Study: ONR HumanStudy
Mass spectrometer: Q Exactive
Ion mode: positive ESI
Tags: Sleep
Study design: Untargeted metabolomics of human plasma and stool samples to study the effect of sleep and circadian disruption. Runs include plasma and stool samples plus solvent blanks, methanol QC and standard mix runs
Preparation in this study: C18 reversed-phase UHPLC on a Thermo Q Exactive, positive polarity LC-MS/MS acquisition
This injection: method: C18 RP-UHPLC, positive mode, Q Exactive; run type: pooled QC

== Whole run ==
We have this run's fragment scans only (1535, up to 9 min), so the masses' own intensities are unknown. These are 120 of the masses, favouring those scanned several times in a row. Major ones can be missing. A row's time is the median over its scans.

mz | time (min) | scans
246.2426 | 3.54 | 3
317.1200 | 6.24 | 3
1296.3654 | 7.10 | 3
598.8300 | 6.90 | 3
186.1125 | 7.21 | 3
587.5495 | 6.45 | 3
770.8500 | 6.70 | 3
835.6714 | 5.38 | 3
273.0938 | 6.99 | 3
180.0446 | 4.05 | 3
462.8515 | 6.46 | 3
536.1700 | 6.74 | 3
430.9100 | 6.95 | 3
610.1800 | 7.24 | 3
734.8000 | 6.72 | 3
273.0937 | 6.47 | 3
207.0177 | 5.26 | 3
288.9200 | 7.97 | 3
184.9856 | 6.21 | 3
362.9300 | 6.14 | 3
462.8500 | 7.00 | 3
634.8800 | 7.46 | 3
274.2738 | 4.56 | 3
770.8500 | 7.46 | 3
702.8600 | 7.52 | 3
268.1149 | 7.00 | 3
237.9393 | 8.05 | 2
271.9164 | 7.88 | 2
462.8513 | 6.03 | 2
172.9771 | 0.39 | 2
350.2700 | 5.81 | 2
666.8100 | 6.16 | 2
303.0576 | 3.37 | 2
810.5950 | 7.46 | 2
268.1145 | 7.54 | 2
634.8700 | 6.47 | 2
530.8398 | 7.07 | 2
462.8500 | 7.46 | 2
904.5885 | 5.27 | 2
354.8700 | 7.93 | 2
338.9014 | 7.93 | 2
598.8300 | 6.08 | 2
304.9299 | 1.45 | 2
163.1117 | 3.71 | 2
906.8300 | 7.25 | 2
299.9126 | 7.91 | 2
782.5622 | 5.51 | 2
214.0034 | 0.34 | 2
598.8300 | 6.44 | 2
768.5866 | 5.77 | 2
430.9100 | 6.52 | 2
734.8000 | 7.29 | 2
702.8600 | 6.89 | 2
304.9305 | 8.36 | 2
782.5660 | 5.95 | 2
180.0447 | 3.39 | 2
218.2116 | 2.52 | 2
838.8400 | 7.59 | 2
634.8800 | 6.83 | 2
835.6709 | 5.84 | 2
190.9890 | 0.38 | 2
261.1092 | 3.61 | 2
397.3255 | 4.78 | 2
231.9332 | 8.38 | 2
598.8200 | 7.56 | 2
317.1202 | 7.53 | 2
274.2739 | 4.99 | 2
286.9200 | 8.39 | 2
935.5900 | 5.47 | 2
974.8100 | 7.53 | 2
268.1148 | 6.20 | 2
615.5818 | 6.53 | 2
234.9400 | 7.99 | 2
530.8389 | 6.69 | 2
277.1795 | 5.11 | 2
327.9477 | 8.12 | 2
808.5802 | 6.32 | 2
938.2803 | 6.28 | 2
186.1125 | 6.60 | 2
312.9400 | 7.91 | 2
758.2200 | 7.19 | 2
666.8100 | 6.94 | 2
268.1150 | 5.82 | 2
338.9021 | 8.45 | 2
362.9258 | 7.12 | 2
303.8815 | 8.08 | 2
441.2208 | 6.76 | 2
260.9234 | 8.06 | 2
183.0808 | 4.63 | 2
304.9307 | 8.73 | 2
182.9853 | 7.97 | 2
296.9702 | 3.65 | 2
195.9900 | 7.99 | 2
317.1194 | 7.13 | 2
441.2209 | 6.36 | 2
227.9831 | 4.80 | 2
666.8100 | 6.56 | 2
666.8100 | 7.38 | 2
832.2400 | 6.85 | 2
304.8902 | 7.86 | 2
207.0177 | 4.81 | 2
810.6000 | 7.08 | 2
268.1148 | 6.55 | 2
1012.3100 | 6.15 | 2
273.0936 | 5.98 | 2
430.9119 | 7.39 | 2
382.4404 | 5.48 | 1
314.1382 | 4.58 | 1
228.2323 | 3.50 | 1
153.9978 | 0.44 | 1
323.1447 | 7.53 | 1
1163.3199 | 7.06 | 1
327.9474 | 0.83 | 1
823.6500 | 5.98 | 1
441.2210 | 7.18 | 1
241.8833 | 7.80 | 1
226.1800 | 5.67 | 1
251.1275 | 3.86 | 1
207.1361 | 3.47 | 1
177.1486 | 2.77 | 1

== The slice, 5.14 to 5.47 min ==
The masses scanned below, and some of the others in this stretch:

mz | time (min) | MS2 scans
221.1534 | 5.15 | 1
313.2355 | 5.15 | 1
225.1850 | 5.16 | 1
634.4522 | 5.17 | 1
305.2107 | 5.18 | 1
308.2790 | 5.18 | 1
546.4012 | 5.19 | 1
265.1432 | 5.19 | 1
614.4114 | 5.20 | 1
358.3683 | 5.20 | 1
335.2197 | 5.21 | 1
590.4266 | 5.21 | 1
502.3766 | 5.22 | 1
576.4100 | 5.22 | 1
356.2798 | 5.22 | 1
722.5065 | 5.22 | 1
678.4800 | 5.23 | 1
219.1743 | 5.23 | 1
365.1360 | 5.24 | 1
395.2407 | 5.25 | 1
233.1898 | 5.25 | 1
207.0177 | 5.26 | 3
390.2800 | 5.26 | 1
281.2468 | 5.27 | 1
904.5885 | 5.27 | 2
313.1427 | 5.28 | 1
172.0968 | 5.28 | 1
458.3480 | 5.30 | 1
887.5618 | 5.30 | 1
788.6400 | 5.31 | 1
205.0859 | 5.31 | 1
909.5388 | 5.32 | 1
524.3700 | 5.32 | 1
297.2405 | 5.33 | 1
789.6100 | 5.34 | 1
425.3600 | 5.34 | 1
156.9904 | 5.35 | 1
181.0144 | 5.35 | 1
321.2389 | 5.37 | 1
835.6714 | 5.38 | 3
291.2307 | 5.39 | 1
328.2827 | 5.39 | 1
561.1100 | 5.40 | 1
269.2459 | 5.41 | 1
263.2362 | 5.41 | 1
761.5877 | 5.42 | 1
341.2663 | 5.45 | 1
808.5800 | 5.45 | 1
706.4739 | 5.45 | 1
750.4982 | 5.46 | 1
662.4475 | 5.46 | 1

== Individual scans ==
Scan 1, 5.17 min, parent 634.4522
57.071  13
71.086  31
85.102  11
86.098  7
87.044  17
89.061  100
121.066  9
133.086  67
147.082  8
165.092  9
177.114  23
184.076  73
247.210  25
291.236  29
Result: Level 4: C33H64NO10+.
Peak assignments: 57.071 C4H9+ | 71.086 C5H11+ | 85.102 C6H13+ | 86.098 C5H12N+ | 87.044 C4H7O2+ | 89.061 C4H9O2+ | 121.066 C8H9O+ | 133.086 C6H13O3+ | 147.082 C10H11O+ | 165.092 C10H13O2+ | 184.076 C12H10NO+

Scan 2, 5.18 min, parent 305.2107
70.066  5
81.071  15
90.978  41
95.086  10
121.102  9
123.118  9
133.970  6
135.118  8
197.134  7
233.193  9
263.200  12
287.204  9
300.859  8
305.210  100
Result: Precursor loses C2H2O to 263.200.

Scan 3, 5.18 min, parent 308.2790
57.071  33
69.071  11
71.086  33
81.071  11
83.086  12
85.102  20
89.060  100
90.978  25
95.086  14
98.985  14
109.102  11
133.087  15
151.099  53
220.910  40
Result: Likely formula C16H34O4 ([M+NH4]+, ion C16H38NO4+). Estimated probability 0.92. Class: Organooxygen compounds.
Candidates for C16H34O4 [M+NH4]+, with the chance of each: 2-[2-(2-decoxyethoxy)ethoxy]ethanol, CCCCCCCCCCOCCOCCOCCO, p=49% | 2-[2-[2-(8-methylnonoxy)ethoxy]ethoxy]ethanol, CC(C)CCCCCCCOCCOCCOCCO, p=14% | 2-[2-[2-(3-methylnonoxy)ethoxy]ethoxy]ethanol, CCCCCCC(C)CCOCCOCCOCCO, p=6% | 2-[2-[2-(7-methylnonoxy)ethoxy]ethoxy]ethanol, CCC(C)CCCCCCOCCOCCOCCO, p=4% | not listed, p=27%
Peak assignments: 57.071 C4H9+ | 69.071 C5H9+ | 71.086 C5H11+ | 81.071 C6H9+ | 83.086 C6H11+ | 85.102 C6H13+ | 95.086 C7H11+ | 109.102 C8H13+

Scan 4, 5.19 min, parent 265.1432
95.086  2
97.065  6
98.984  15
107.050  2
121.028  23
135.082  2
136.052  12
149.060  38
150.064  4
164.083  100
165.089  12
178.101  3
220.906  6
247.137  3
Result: Likely formula C15H20O4 ([M+H]+, ion C15H21O4+). Estimated probability 0.83.
Peak assignments: 97.065 C6H9O+ | 121.028 C7H5O2+ | 149.060 C9H9O2+

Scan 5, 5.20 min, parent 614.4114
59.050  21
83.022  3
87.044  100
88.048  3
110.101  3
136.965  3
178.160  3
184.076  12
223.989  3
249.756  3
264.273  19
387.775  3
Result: Tentative composition C29H60NO12+. Estimated probability 0.52.
Peak assignments: 59.050 C3H7O+ | 87.044 C4H7O2+ | 184.076 C12H10NO+

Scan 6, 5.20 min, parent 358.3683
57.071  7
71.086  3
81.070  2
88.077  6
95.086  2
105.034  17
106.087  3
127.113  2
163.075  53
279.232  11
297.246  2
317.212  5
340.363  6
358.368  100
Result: The ion is C22H48NO2+.

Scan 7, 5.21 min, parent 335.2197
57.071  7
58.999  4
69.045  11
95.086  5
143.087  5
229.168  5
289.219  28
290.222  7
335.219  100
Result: Tentative composition C20H31O4+. A better scan would help confirm this.

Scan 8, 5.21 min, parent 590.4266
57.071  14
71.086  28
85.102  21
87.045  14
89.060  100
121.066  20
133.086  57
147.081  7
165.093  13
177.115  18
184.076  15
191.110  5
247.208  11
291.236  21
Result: [M+NH4]+ of C31H56O9; a weak lead is CCCCCCCCCc1ccc(OCCOCCOCCOCCOCCOCCOCCOCCO)cc1 or something close to it. Estimated probability 0.53. Class: Phenol ethers.
Candidates for C31H56O9 [M+NH4]+, with the chance of each: CCCCCCCCCc1ccc(OCCOCCOCCOCCOCCOCCOCCOCCO)cc1, p=42% | CCCCCCC(C)(C)c1ccc(OCCOCCOCCOCCOCCOCCOCCOCCO)cc1, p=7% | CCC(C)CCC(CC)c1ccc(OCCOCCOCCOCCOCCOCCOCCOCCO)cc1, p=3% | not listed, p=48%
Peak assignments: 57.071 C4H9+ | 71.086 C5H11+ | 85.102 C6H13+ | 87.045 C4H7O2+ | 147.081 C10H11O+ | 184.076 C12H10NO+ | 247.208 C17H27O+

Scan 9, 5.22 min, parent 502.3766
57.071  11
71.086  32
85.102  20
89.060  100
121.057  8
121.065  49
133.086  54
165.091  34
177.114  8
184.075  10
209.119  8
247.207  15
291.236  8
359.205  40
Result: Likely formula C27H48O7 ([M+NH4]+, ion C27H52NO7+). Estimated probability 0.96. Class: Benzene and substituted derivatives.
Candidates for C27H48O7 [M+NH4]+, with the chance of each: CCCCCCC(C)(C)c1ccc(OCCOCCOCCOCCOCCOCCO)cc1, p=23% | CCCCCCCCCc1ccc(OCCOCCOCCOCCOCCOCCO)cc1, p=11% | not listed, p=66%
Peak assignments: 57.071 C4H9+ | 71.086 C5H11+ | 85.102 C6H13+ | 121.065 C8H9O+ | 165.091 C10H13O2+ | 184.075 C12H10NO+ | 247.207 C17H27O+ | 359.205 C18H31O7+

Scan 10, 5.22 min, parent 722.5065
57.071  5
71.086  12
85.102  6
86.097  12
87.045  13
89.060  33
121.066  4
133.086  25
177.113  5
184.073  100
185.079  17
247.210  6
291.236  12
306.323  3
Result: Unknown.

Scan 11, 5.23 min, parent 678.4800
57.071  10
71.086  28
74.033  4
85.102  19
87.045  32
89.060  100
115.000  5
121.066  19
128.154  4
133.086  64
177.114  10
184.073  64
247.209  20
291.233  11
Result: No confident match or formula.

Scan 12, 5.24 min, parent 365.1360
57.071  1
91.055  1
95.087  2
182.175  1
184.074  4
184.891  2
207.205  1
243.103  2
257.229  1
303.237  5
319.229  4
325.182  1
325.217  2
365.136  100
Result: Not annotated.

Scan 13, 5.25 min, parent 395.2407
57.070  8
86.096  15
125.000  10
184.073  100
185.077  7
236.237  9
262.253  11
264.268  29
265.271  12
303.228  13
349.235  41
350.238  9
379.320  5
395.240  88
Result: Precursor loses CH2O2 to 349.235.

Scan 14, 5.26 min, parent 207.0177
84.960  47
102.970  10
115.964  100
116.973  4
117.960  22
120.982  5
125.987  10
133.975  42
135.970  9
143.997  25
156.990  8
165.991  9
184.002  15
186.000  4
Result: Likely inorganic or metal-containing ion. Estimated probability 0.80.

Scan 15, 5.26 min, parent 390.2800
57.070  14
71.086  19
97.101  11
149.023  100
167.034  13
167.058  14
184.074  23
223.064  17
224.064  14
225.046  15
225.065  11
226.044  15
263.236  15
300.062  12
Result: Unassigned.

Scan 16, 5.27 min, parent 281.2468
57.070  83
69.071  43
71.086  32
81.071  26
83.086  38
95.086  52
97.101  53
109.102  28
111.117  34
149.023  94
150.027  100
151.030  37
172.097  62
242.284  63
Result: The ion is C18H33O2+. Possibly formed in the source. Estimated probability 0.99.
Peak assignments: 57.070 C4H9+ | 69.071 C5H9+ | 71.086 C5H11+ | 81.071 C6H9+ | 83.086 C6H11+ | 95.086 C7H11+ | 97.101 C7H13+ | 109.102 C8H13+ | 111.117 C8H15+

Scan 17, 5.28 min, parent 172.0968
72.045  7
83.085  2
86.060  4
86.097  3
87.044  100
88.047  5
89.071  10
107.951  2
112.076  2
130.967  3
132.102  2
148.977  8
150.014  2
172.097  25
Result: Tentative composition C8H14NO3+. A better scan would help confirm this. Estimated probability 0.89.
Peak assignments: 72.045 C3H6NO+ | 86.060 C4H8NO+ (loss of C4H6O2) | 87.044 C4H7O2+ (loss of C4H7NO) | 172.097 C8H14NO3+ precursor

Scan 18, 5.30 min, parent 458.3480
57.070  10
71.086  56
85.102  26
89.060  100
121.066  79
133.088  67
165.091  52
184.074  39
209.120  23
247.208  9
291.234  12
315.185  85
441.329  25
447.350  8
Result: Unknown.

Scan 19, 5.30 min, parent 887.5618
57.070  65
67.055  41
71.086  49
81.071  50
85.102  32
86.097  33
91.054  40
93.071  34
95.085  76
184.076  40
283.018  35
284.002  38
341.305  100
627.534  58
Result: No annotation.

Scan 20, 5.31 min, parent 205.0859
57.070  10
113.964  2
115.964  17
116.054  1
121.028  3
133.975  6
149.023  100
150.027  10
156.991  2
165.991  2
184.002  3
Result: Likely formula C12H12O3 ([M+H]+, ion C12H13O3+). A better scan would help confirm this. Estimated probability 0.75.
Peak assignments: 57.070 C4H9+ | 149.023 C8H5O3+ (loss of C4H8)

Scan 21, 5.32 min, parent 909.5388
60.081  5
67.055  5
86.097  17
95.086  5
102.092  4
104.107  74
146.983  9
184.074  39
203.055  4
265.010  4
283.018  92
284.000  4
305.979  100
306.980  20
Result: No annotation.

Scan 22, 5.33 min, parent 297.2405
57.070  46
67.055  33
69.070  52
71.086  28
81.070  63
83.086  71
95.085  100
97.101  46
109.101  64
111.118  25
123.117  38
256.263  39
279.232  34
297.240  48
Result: The ion is C18H33O3+. A better scan would help confirm this. Estimated probability 0.97.
Peak assignments: 57.070 C4H9+ | 67.055 C5H7+ | 69.070 C5H9+ | 71.086 C5H11+ | 81.070 C6H9+ | 83.086 C6H11+ | 95.085 C7H11+ | 97.101 C7H13+ | 109.101 C8H13+ | 111.118 C8H15+ | 123.117 C9H15+ | 279.232 C18H31O2+ (loss of H2O) | 297.240 C18H33O3+ precursor

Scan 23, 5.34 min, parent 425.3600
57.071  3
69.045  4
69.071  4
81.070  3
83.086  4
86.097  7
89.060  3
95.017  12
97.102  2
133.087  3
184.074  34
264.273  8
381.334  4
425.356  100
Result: Unknown.

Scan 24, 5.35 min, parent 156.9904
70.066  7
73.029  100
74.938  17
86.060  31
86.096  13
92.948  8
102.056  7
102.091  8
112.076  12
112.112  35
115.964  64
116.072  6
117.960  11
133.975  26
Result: Likely inorganic or metal-containing ion. A better scan would help confirm this. Estimated probability 0.78.

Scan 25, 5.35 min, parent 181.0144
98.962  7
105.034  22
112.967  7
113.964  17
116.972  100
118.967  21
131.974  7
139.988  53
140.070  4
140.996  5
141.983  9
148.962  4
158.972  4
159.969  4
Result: Likely inorganic or metal-containing ion. Estimated probability 0.80.

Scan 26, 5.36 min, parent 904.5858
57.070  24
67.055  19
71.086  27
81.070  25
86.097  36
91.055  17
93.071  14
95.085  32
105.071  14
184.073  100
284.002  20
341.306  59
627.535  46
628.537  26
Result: Tentative composition C47H87NO13P+. This ion alone may not settle the call. Estimated probability 0.61.
Peak assignments: 57.070 C4H9+ | 67.055 C5H7+ | 71.086 C5H11+ | 81.070 C6H9+ | 91.055 C7H7+ | 93.071 C7H9+ | 95.085 C7H11+ | 105.071 C8H9+ | 184.073 C5H15NO4P+ | 341.306 C21H41O3+ | 627.535 C41H71O4+ | 628.537 C37H75NO4P+

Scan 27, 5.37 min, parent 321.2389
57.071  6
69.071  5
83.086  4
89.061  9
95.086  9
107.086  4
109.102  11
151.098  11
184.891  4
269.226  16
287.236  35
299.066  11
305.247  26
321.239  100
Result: Formula candidates: C18H34NaO3+ 0.09.

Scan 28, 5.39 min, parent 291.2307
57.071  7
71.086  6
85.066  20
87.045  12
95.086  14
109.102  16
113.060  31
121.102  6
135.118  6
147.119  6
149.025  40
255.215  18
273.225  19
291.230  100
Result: Tentative composition C17H32NaO2+. This ion alone may not settle the call. Estimated probability 0.79.
Peak assignments: 57.071 C4H9+ | 71.086 C5H11+ | 85.066 C5H9O+ | 87.045 C4H7O2+ | 95.086 C7H11+ | 109.102 C8H13+ | 113.060 C6H9O2+ | 121.102 C9H13+ | 291.230 C17H32NaO2+ precursor

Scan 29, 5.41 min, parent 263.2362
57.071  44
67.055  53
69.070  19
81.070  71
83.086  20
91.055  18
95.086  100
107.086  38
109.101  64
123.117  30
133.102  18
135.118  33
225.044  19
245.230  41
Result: Not annotated.

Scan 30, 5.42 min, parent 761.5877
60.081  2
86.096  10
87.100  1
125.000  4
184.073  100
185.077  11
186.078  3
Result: Likely the lipid PC 34:1 (C42H82NO8P, [M+H]+). What was isolated is the M+1 isotope of that ion. Estimated probability 0.86.

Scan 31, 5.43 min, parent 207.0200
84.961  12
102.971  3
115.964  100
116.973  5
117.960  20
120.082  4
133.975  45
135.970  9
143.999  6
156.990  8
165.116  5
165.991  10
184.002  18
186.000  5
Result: Likely inorganic or metal-containing ion. A better scan would help confirm this. Estimated probability 0.78.

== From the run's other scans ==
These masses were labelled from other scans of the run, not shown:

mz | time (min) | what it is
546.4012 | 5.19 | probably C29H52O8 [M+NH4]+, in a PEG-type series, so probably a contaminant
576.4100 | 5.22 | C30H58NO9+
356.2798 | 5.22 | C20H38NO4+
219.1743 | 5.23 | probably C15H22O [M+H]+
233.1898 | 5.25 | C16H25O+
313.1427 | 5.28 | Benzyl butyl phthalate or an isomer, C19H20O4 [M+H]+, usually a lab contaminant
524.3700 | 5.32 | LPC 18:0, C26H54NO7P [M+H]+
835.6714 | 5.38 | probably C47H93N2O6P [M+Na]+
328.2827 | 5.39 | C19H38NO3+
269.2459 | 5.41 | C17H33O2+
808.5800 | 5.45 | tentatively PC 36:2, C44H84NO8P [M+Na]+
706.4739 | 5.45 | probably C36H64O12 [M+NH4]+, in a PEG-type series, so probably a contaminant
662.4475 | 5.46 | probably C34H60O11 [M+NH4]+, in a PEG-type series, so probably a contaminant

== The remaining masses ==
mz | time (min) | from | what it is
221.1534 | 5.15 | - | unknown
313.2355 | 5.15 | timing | probably [M+Na]+ of the molecule that gives 308.2790 (C16H34O4)
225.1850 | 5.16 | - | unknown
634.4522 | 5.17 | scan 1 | C33H64NO10+, in a PEG-type series, so probably a contaminant
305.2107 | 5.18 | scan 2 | unknown
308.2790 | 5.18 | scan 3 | probably C16H34O4 [M+NH4]+
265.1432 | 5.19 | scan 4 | probably C15H20O4 [M+H]+
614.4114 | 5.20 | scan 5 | tentatively C29H60NO12+
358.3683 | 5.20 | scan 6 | probably C22H48NO2+
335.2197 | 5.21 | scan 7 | tentatively C20H31O4+
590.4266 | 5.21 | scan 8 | tentatively CCCCCCCCCc1ccc(OCCOCCOCCOCCOCCOCCOCCOCCO)cc1 or an isomer, C31H56O9 [M+NH4]+, usually a lab contaminant
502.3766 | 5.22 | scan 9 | probably C27H48O7 [M+NH4]+, in a PEG-type series, so probably a contaminant
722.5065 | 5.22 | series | likely an ethoxylated polymer, one of a series 44.026 Da apart in neutral mass
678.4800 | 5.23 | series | likely an ethoxylated polymer, one of a series 44.026 Da apart in neutral mass
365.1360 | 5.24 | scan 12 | unknown
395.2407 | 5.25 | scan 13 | unknown
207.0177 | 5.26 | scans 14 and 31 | probably an inorganic or metal-containing ion
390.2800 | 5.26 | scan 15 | unknown
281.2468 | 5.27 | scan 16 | C18H33O2+
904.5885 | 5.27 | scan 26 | tentatively C47H87NO13P+
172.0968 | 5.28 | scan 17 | tentatively C8H14NO3+
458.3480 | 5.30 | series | likely an ethoxylated polymer, one of a series 44.026 Da apart in neutral mass
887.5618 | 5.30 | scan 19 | unknown
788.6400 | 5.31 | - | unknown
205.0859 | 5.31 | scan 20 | probably C12H12O3 [M+H]+
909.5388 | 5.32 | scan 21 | unknown
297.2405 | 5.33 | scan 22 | probably C18H33O3+
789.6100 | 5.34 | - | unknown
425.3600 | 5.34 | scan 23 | unknown
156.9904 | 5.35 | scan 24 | probably an inorganic or metal-containing ion
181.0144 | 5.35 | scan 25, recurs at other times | probably an inorganic or metal-containing ion (perhaps background, or a peak's tail)
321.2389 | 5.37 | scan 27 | unknown
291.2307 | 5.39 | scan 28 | tentatively C17H32NaO2+
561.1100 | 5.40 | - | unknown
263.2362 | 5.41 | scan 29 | unknown
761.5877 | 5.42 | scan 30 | perhaps an isotope peak of C42H83NO8P+
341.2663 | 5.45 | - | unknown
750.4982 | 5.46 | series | likely an ethoxylated polymer, one of a series 44.026 Da apart in neutral mass

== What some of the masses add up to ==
- At 5.18 min, 2 masses probably come from one molecule, C16H34O4: 308.2790 [M+NH4]+ and 313.2355 [M+Na]+.